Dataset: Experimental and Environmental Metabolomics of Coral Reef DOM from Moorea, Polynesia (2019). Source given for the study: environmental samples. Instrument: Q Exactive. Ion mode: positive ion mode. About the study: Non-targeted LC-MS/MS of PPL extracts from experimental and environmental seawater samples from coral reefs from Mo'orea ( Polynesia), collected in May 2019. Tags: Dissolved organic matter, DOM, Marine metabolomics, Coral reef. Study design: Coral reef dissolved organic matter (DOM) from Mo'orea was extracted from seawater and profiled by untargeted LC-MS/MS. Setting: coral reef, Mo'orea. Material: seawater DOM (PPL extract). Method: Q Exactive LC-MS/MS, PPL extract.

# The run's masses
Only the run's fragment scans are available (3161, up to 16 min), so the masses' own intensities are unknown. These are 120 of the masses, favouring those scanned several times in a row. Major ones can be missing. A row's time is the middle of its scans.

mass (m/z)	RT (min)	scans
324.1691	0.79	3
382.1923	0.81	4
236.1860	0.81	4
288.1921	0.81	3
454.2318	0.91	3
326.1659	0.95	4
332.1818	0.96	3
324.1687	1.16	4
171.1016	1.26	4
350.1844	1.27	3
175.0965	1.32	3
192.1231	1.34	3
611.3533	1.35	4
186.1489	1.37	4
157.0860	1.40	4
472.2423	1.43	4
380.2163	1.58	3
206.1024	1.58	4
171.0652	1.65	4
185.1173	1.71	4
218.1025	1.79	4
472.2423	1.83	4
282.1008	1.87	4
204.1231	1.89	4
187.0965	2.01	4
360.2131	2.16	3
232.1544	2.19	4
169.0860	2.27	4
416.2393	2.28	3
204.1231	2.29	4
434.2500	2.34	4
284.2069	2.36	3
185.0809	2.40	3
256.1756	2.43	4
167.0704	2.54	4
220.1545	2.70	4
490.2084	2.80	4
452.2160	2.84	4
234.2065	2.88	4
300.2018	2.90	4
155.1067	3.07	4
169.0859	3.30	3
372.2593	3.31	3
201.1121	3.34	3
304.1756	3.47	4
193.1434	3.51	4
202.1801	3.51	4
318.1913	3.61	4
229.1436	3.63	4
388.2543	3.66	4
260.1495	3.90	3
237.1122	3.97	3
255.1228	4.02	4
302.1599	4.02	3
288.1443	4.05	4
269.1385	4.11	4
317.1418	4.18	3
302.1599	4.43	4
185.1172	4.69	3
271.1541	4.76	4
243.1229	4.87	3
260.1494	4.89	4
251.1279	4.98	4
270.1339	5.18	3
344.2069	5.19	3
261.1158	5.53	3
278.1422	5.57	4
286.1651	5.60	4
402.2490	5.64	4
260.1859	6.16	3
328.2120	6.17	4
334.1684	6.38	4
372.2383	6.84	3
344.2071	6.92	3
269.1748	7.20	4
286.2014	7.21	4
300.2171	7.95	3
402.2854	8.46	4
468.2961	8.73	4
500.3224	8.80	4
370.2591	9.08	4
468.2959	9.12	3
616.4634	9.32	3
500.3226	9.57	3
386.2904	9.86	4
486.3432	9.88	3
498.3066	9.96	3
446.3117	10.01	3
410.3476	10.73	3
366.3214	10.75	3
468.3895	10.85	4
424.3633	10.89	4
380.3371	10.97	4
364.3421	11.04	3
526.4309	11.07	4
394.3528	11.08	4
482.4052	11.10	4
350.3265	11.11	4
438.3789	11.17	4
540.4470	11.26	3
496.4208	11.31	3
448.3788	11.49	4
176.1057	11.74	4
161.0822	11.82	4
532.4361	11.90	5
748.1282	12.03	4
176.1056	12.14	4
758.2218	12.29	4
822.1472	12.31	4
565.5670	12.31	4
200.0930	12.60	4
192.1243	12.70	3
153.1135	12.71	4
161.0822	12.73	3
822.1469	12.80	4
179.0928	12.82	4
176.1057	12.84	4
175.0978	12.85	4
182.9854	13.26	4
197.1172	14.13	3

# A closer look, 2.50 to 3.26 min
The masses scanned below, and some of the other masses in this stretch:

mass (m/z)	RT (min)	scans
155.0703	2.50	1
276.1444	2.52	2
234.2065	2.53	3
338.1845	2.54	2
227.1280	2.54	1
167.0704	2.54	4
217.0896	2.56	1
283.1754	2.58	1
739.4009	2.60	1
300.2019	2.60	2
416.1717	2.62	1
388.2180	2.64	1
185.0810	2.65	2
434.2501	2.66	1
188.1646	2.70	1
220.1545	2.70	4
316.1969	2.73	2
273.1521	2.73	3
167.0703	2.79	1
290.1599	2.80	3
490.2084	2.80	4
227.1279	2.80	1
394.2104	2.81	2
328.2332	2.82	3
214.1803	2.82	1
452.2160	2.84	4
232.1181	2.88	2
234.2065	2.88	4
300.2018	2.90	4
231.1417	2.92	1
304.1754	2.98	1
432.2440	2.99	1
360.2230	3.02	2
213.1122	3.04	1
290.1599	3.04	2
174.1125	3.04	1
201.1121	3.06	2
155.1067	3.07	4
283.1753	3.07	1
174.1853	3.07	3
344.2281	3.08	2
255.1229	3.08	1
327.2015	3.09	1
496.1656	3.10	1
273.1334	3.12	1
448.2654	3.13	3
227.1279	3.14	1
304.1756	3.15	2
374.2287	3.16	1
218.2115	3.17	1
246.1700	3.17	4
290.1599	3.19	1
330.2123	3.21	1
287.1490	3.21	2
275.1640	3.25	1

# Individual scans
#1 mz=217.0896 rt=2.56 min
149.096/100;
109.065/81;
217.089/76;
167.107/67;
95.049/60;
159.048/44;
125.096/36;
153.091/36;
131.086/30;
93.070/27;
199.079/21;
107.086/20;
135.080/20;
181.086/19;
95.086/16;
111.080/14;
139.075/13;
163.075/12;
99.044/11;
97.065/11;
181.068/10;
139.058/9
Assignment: Neutral losses: H2O to 199.079, 2 H2O to 181.068. Fragments: 167.107 C10H15O2+, 109.065 C7H9O+, 95.049 C6H7O+. Best ion formula, uncertain: C10H17O3S+.

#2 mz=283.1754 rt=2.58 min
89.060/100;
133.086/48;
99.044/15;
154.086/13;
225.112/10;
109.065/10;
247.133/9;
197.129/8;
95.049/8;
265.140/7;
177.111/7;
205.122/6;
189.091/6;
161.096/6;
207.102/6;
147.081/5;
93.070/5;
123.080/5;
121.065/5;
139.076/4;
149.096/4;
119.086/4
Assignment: Fragment formulas: 147.081 C10H11O+, 109.065 C7H9O+, 99.044 C5H7O2+, 95.049 C6H7O+, 93.070 C7H9+, 89.060 C4H9O2+. [M+H]+ of C12H26O7; a weak lead is Hexaethylene glycol, OCCOCCOCCOCCOCCOCCO or something close to it.
Chance of each structure for C12H26O7 [M+H]+: Hexaethylene glycol, OCCOCCOCCOCCOCCOCCO (0.18) | not listed (0.82)

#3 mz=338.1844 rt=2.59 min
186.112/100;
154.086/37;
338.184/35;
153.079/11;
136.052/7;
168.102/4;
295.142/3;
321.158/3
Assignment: By mass alone: 154.086 C8H12NO2+. Ranked ion formulas (unconfirmed): C14H29ClN3O4+ 0.14.

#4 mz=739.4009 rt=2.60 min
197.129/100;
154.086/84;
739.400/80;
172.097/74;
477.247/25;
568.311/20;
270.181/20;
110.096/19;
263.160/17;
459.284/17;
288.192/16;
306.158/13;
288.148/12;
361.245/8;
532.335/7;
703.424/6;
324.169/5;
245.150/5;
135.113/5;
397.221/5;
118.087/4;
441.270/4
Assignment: By mass alone: 172.097 C8H14NO3+, 154.086 C8H12NO2+, 110.096 C7H12N+.

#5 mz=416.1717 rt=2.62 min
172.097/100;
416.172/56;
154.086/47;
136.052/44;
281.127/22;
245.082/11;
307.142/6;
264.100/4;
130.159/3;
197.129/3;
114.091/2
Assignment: By mass alone: 172.097 C8H14NO3+, 154.086 C8H12NO2+.

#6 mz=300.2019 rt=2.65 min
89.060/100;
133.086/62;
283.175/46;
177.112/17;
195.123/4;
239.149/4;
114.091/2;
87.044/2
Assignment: Appears at about the same time as scan 2, and together they fit one molecule, C12H26O7, as [M+H]+ there and [M+NH4]+ here. Peaks explained: 283.175 C12H27O7+, 89.060 C4H9O2+. C12H26O7, seen as [M+NH4]+; assigned to Hexaethylene glycol, OCCOCCOCCOCCOCCOCCO. Class: Organooxygen compounds.
Chance of each structure for C12H26O7 [M+NH4]+: Hexaethylene glycol, OCCOCCOCCOCCOCCOCCO (0.95) | not listed (0.05)

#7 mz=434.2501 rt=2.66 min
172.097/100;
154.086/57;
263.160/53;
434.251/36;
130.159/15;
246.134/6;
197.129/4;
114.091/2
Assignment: By mass alone: 172.097 C8H14NO3+, 154.086 C8H12NO2+, 130.159 C8H20N+. Ranked ion formulas (unconfirmed): C19H36N3O8+ 0.64.

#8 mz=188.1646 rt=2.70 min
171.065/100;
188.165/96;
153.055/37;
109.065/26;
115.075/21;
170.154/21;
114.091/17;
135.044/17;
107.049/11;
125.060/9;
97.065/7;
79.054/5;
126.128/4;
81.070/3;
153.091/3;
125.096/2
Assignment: Neutral losses: H2O to 170.154. Ion formula C10H22NO2+; adduct and structure open. This scan alone may not settle the call. Some main peaks are unassigned, so the spectrum may be mixed.

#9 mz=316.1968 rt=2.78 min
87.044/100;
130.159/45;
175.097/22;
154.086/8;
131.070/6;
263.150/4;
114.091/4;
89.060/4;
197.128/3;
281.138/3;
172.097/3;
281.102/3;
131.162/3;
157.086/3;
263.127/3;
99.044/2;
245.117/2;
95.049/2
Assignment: Fragment formulas: 154.086 C8H12NO2+, 131.070 C6H11O3+, 87.044 C4H7O2+. Best ion formula, uncertain: C12H30NO8+.

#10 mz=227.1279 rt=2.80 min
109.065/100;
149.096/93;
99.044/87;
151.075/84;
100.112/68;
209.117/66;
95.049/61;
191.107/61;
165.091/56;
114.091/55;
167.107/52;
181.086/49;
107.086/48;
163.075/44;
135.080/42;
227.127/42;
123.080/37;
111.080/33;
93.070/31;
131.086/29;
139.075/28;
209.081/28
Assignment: Neutral losses: H2O to 209.117, 2 H2O to 191.107, C2H6O to 181.086, C2H4O2 to 167.107. Assigned ions: 209.117 C12H17O3+, 191.107 C12H15O2+, 151.075 C9H11O2+, 109.065 C7H9O+, 99.044 C5H7O2+, 95.049 C6H7O+. Ion C12H19O4+, likely [M+H]+ of C12H18O4; structure open.

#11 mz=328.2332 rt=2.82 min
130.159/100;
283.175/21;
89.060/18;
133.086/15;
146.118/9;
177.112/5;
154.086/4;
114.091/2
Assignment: Neutral losses: C2H7N to 283.175. Best ion formula, uncertain: C14H34NO7+. Class: Organooxygen compounds. This scan alone may not settle the call.

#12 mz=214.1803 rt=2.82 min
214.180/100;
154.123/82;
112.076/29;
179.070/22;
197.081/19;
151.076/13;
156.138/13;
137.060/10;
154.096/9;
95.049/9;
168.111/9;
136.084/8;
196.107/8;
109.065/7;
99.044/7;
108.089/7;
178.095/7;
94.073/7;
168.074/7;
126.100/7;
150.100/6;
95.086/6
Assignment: Fragment formulas: 156.138 C9H18NO+, 154.123 C9H16NO+, 112.076 C6H10NO+, 95.049 C6H7O+. Ion C12H24NO2+, likely [M+H]+ of C12H23NO2; structure open.

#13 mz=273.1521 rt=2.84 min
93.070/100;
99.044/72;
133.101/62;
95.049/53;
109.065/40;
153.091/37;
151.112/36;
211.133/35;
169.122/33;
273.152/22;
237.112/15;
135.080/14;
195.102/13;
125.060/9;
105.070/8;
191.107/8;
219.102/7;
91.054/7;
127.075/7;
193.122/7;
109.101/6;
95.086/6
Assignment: Fragments: 153.091 C9H13O2+, 151.112 C10H15O+, 109.065 C7H9O+, 99.044 C5H7O2+, 95.049 C6H7O+, 93.070 C7H9+. Best ion formula, uncertain: C14H25O3S+.

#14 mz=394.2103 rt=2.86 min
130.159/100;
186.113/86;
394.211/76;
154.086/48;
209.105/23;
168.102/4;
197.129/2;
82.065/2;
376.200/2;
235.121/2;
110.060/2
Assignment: By mass alone: 154.086 C8H12NO2+, 130.159 C8H20N+. Ranked ion formulas (unconfirmed): C17H33ClN3O5+ 0.16.

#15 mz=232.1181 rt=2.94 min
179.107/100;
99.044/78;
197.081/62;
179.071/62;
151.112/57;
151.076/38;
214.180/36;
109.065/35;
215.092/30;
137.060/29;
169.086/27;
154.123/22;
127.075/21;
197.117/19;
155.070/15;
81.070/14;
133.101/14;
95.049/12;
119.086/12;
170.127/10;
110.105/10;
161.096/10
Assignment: Neutral losses: NH3 to 215.092, H2O + NH3 to 197.081. Fragments: 215.092 C10H15O5+, 197.081 C10H13O4+, 179.071 C10H11O3+, 151.076 C9H11O2+, 109.065 C7H9O+, 99.044 C5H7O2+. Ion formula C10H18NO5+; adduct and structure open.

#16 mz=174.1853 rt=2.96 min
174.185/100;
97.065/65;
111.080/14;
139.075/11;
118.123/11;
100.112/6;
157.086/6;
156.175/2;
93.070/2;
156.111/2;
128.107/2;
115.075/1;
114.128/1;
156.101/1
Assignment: Neutral losses: C4H8 to 118.123. Fragment formulas: 118.123 C6H16NO+, 100.112 C6H14N+. Ion formula C10H24NO+; adduct and structure open.

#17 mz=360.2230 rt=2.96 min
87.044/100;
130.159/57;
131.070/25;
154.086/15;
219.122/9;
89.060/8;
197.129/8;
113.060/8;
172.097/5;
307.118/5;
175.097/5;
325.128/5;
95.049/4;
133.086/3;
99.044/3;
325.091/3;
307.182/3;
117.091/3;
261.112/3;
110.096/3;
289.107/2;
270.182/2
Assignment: Best ion formula, uncertain: C14H34NO9+. This ion alone may not settle the call.

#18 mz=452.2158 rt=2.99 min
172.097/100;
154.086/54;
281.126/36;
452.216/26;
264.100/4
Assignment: By mass alone: 172.097 C8H14NO3+, 154.086 C8H12NO2+. Ranked ion formulas (unconfirmed): C23H31N3NaO5+ 0.21.

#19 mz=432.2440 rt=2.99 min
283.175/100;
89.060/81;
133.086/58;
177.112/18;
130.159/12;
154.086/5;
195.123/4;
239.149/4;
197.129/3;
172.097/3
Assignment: Assigned ions: 283.175 C12H27O7+, 177.112 C8H17O4+, 154.086 C8H12NO2+, 89.060 C4H9O2+. Best ion formula, uncertain: C17H38NO11+.
Chance of each structure for C17H34O11 [M+NH4]+: OCCOCCOCCOCCOCCOCCOC1OCC(O)C(O)C1O (in silico) (0.09) | O=C(O)OCCOCCOCCOCCOCCOCCOCCOCCO (0.08) | OCCOCCOCCOCCOCCOCCOC1OC(CO)C(O)C1O (in silico) (0.04) | not listed (0.79)

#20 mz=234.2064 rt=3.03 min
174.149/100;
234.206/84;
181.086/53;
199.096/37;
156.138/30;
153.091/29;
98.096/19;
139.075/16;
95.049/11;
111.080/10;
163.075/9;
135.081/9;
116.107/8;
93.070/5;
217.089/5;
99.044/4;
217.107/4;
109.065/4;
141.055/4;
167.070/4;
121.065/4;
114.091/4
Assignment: Assigned product ions: 174.149 C9H20NO2+, 156.138 C9H18NO+. Ion C12H28NO3+, likely [M+H]+ of C12H27NO3; structure open.

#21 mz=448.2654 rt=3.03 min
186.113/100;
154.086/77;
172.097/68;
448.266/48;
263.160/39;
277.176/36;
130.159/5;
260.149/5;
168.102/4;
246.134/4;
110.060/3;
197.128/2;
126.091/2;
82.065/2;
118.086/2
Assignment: Fragment formulas: 277.176 C12H25N2O5+, 263.160 C11H23N2O5+, 186.113 C9H16NO3+, 172.097 C8H14NO3+, 154.086 C8H12NO2+, 130.159 C8H20N+. Best ion formula, uncertain: C20H38N3O8+.

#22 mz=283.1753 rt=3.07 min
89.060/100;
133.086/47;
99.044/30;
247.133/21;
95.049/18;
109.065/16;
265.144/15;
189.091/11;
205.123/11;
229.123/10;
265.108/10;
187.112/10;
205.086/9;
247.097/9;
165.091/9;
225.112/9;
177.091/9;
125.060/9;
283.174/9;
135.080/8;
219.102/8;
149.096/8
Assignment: Assigned ions: 165.091 C10H13O2+, 125.060 C7H9O2+, 109.065 C7H9O+, 99.044 C5H7O2+, 95.049 C6H7O+, 89.060 C4H9O2+. [M+H]+ of C12H26O7; a weak lead is Hexaethylene glycol, OCCOCCOCCOCCOCCOCCO or something close to it.
Chance of each structure for C12H26O7 [M+H]+: Hexaethylene glycol, OCCOCCOCCOCCOCCOCCO (0.18) | not listed (0.82)

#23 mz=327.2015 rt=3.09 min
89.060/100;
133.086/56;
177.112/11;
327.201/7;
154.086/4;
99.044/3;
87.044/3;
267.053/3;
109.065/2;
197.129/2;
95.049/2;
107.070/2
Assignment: Fragment formulas: 177.112 C8H17O4+, 89.060 C4H9O2+. [M+H]+ of C14H30O8; a weak lead is heptaethylene glycol, OCCOCCOCCOCCOCCOCCOCCO or something close to it.
Chance of each structure for C14H30O8 [M+H]+: heptaethylene glycol, OCCOCCOCCOCCOCCOCCOCCO (0.13) | not listed (0.87)

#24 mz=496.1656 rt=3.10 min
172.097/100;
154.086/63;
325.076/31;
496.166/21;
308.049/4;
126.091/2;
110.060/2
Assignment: By mass alone: 172.097 C8H14NO3+, 154.086 C8H12NO2+.

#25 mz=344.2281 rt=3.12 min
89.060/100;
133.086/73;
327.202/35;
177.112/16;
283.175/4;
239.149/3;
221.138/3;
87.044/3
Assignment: Comes out with scan 23, and together they fit one molecule, C14H30O8, as [M+H]+ there and [M+NH4]+ here. Fragment formulas: 327.202 C14H31O8+, 177.112 C8H17O4+, 89.060 C4H9O2+. C14H30O8, seen as [M+NH4]+; assigned to heptaethylene glycol, OCCOCCOCCOCCOCCOCCOCCO. Class: Organooxygen compounds.
Chance of each structure for C14H30O8 [M+NH4]+: heptaethylene glycol, OCCOCCOCCOCCOCCOCCOCCO (0.96) | not listed (0.04)

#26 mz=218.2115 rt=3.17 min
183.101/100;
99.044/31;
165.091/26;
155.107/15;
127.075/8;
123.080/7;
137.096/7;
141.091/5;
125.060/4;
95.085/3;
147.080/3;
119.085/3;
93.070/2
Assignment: Best ion formula, uncertain: C12H28NO2+. This scan alone may not settle the call. Some main peaks are unassigned, so the spectrum may be mixed.

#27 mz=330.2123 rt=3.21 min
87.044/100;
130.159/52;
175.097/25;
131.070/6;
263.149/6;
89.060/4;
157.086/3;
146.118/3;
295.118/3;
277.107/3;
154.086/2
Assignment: Best ion formula, uncertain: C13H32NO8+. This scan alone may not settle the call.

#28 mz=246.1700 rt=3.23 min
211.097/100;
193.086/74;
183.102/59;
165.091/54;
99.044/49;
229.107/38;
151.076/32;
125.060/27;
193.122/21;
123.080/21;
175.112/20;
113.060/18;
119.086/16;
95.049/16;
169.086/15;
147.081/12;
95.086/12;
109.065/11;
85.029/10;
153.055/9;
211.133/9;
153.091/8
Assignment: Assigned ions: 183.102 C10H15O3+, 165.091 C10H13O2+, 151.076 C9H11O2+, 99.044 C5H7O2+. Ion C12H24NO4+, likely [M+NH4]+ of C12H20O4; structure open.

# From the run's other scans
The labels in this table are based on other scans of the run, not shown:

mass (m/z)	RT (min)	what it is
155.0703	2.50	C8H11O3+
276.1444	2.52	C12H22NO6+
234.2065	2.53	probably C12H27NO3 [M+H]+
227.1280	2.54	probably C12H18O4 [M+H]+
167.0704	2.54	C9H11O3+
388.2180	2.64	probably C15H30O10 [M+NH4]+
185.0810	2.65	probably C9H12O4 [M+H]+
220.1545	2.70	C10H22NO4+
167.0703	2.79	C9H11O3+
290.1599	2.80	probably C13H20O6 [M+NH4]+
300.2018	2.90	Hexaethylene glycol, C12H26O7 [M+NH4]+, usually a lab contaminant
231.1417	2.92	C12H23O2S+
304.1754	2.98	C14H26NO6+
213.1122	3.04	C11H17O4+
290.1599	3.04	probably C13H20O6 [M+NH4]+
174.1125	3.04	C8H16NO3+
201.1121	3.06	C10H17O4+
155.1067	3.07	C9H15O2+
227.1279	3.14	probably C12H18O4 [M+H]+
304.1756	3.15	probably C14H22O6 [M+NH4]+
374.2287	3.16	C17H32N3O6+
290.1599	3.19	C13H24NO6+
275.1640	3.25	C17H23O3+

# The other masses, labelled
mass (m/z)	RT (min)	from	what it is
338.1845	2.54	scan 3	unknown
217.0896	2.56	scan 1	tentatively C10H17O3S+
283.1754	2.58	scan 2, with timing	probably [M+H]+ of the molecule that gives 300.2019 (Hexaethylene glycol), usually a lab contaminant
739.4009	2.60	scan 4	unknown
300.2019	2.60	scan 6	Hexaethylene glycol, C12H26O7 [M+NH4]+, usually a lab contaminant
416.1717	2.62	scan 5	unknown
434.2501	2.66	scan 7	unknown
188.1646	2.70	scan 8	probably C10H22NO2+ (the spectrum may be mixed)
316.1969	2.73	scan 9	tentatively C12H30NO8+
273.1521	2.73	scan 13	tentatively C14H25O3S+
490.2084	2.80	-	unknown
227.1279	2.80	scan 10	probably C12H18O4 [M+H]+
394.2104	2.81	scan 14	unknown
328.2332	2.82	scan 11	tentatively C14H34NO7+
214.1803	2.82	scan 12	probably C12H23NO2 [M+H]+
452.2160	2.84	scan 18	unknown
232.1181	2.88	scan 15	C10H18NO5+
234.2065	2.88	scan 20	probably C12H27NO3 [M+H]+
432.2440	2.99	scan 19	tentatively C17H38NO11+
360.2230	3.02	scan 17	tentatively C14H34NO9+
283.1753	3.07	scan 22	tentatively Hexaethylene glycol or an isomer, C12H26O7 [M+H]+, usually a lab contaminant
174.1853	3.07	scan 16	probably C10H24NO+
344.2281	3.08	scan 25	heptaethylene glycol, C14H30O8 [M+NH4]+, usually a lab contaminant
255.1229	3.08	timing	probably [M+H-H2O]+ of the molecule that gives 290.1599 (C13H20O6)
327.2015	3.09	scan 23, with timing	probably [M+H]+ of the molecule that gives 344.2281 (heptaethylene glycol), usually a lab contaminant
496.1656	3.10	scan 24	unknown
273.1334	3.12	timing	probably [M+H]+ of the molecule that gives 290.1599 (C13H20O6)
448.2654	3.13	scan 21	tentatively C20H38N3O8+
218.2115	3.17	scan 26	tentatively C12H28NO2+ (the spectrum may be mixed)
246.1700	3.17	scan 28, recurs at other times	probably C12H20O4 [M+NH4]+ (perhaps background, or a peak's tail)
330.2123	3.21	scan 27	tentatively C13H32NO8+
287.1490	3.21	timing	probably [M+H]+ of the molecule that gives 304.1756 (C14H22O6)

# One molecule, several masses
- At 2.60 min, 2 masses probably come from one molecule, Hexaethylene glycol (C12H26O7), usually a lab contaminant: 300.2019 [M+NH4]+ and 283.1754 [M+H]+.
- At 3.04 min, 3 masses probably come from one molecule, C13H20O6: 290.1599 [M+NH4]+, 273.1334 [M+H]+ and 255.1229 [M+H-H2O]+.
- At 3.08 min, 2 masses probably come from one molecule, heptaethylene glycol (C14H30O8), usually a lab contaminant: 344.2281 [M+NH4]+ and 327.2015 [M+H]+.
- At 3.15 min, 2 masses probably come from one molecule, C14H22O6: 304.1756 [M+NH4]+ and 287.1490 [M+H]+.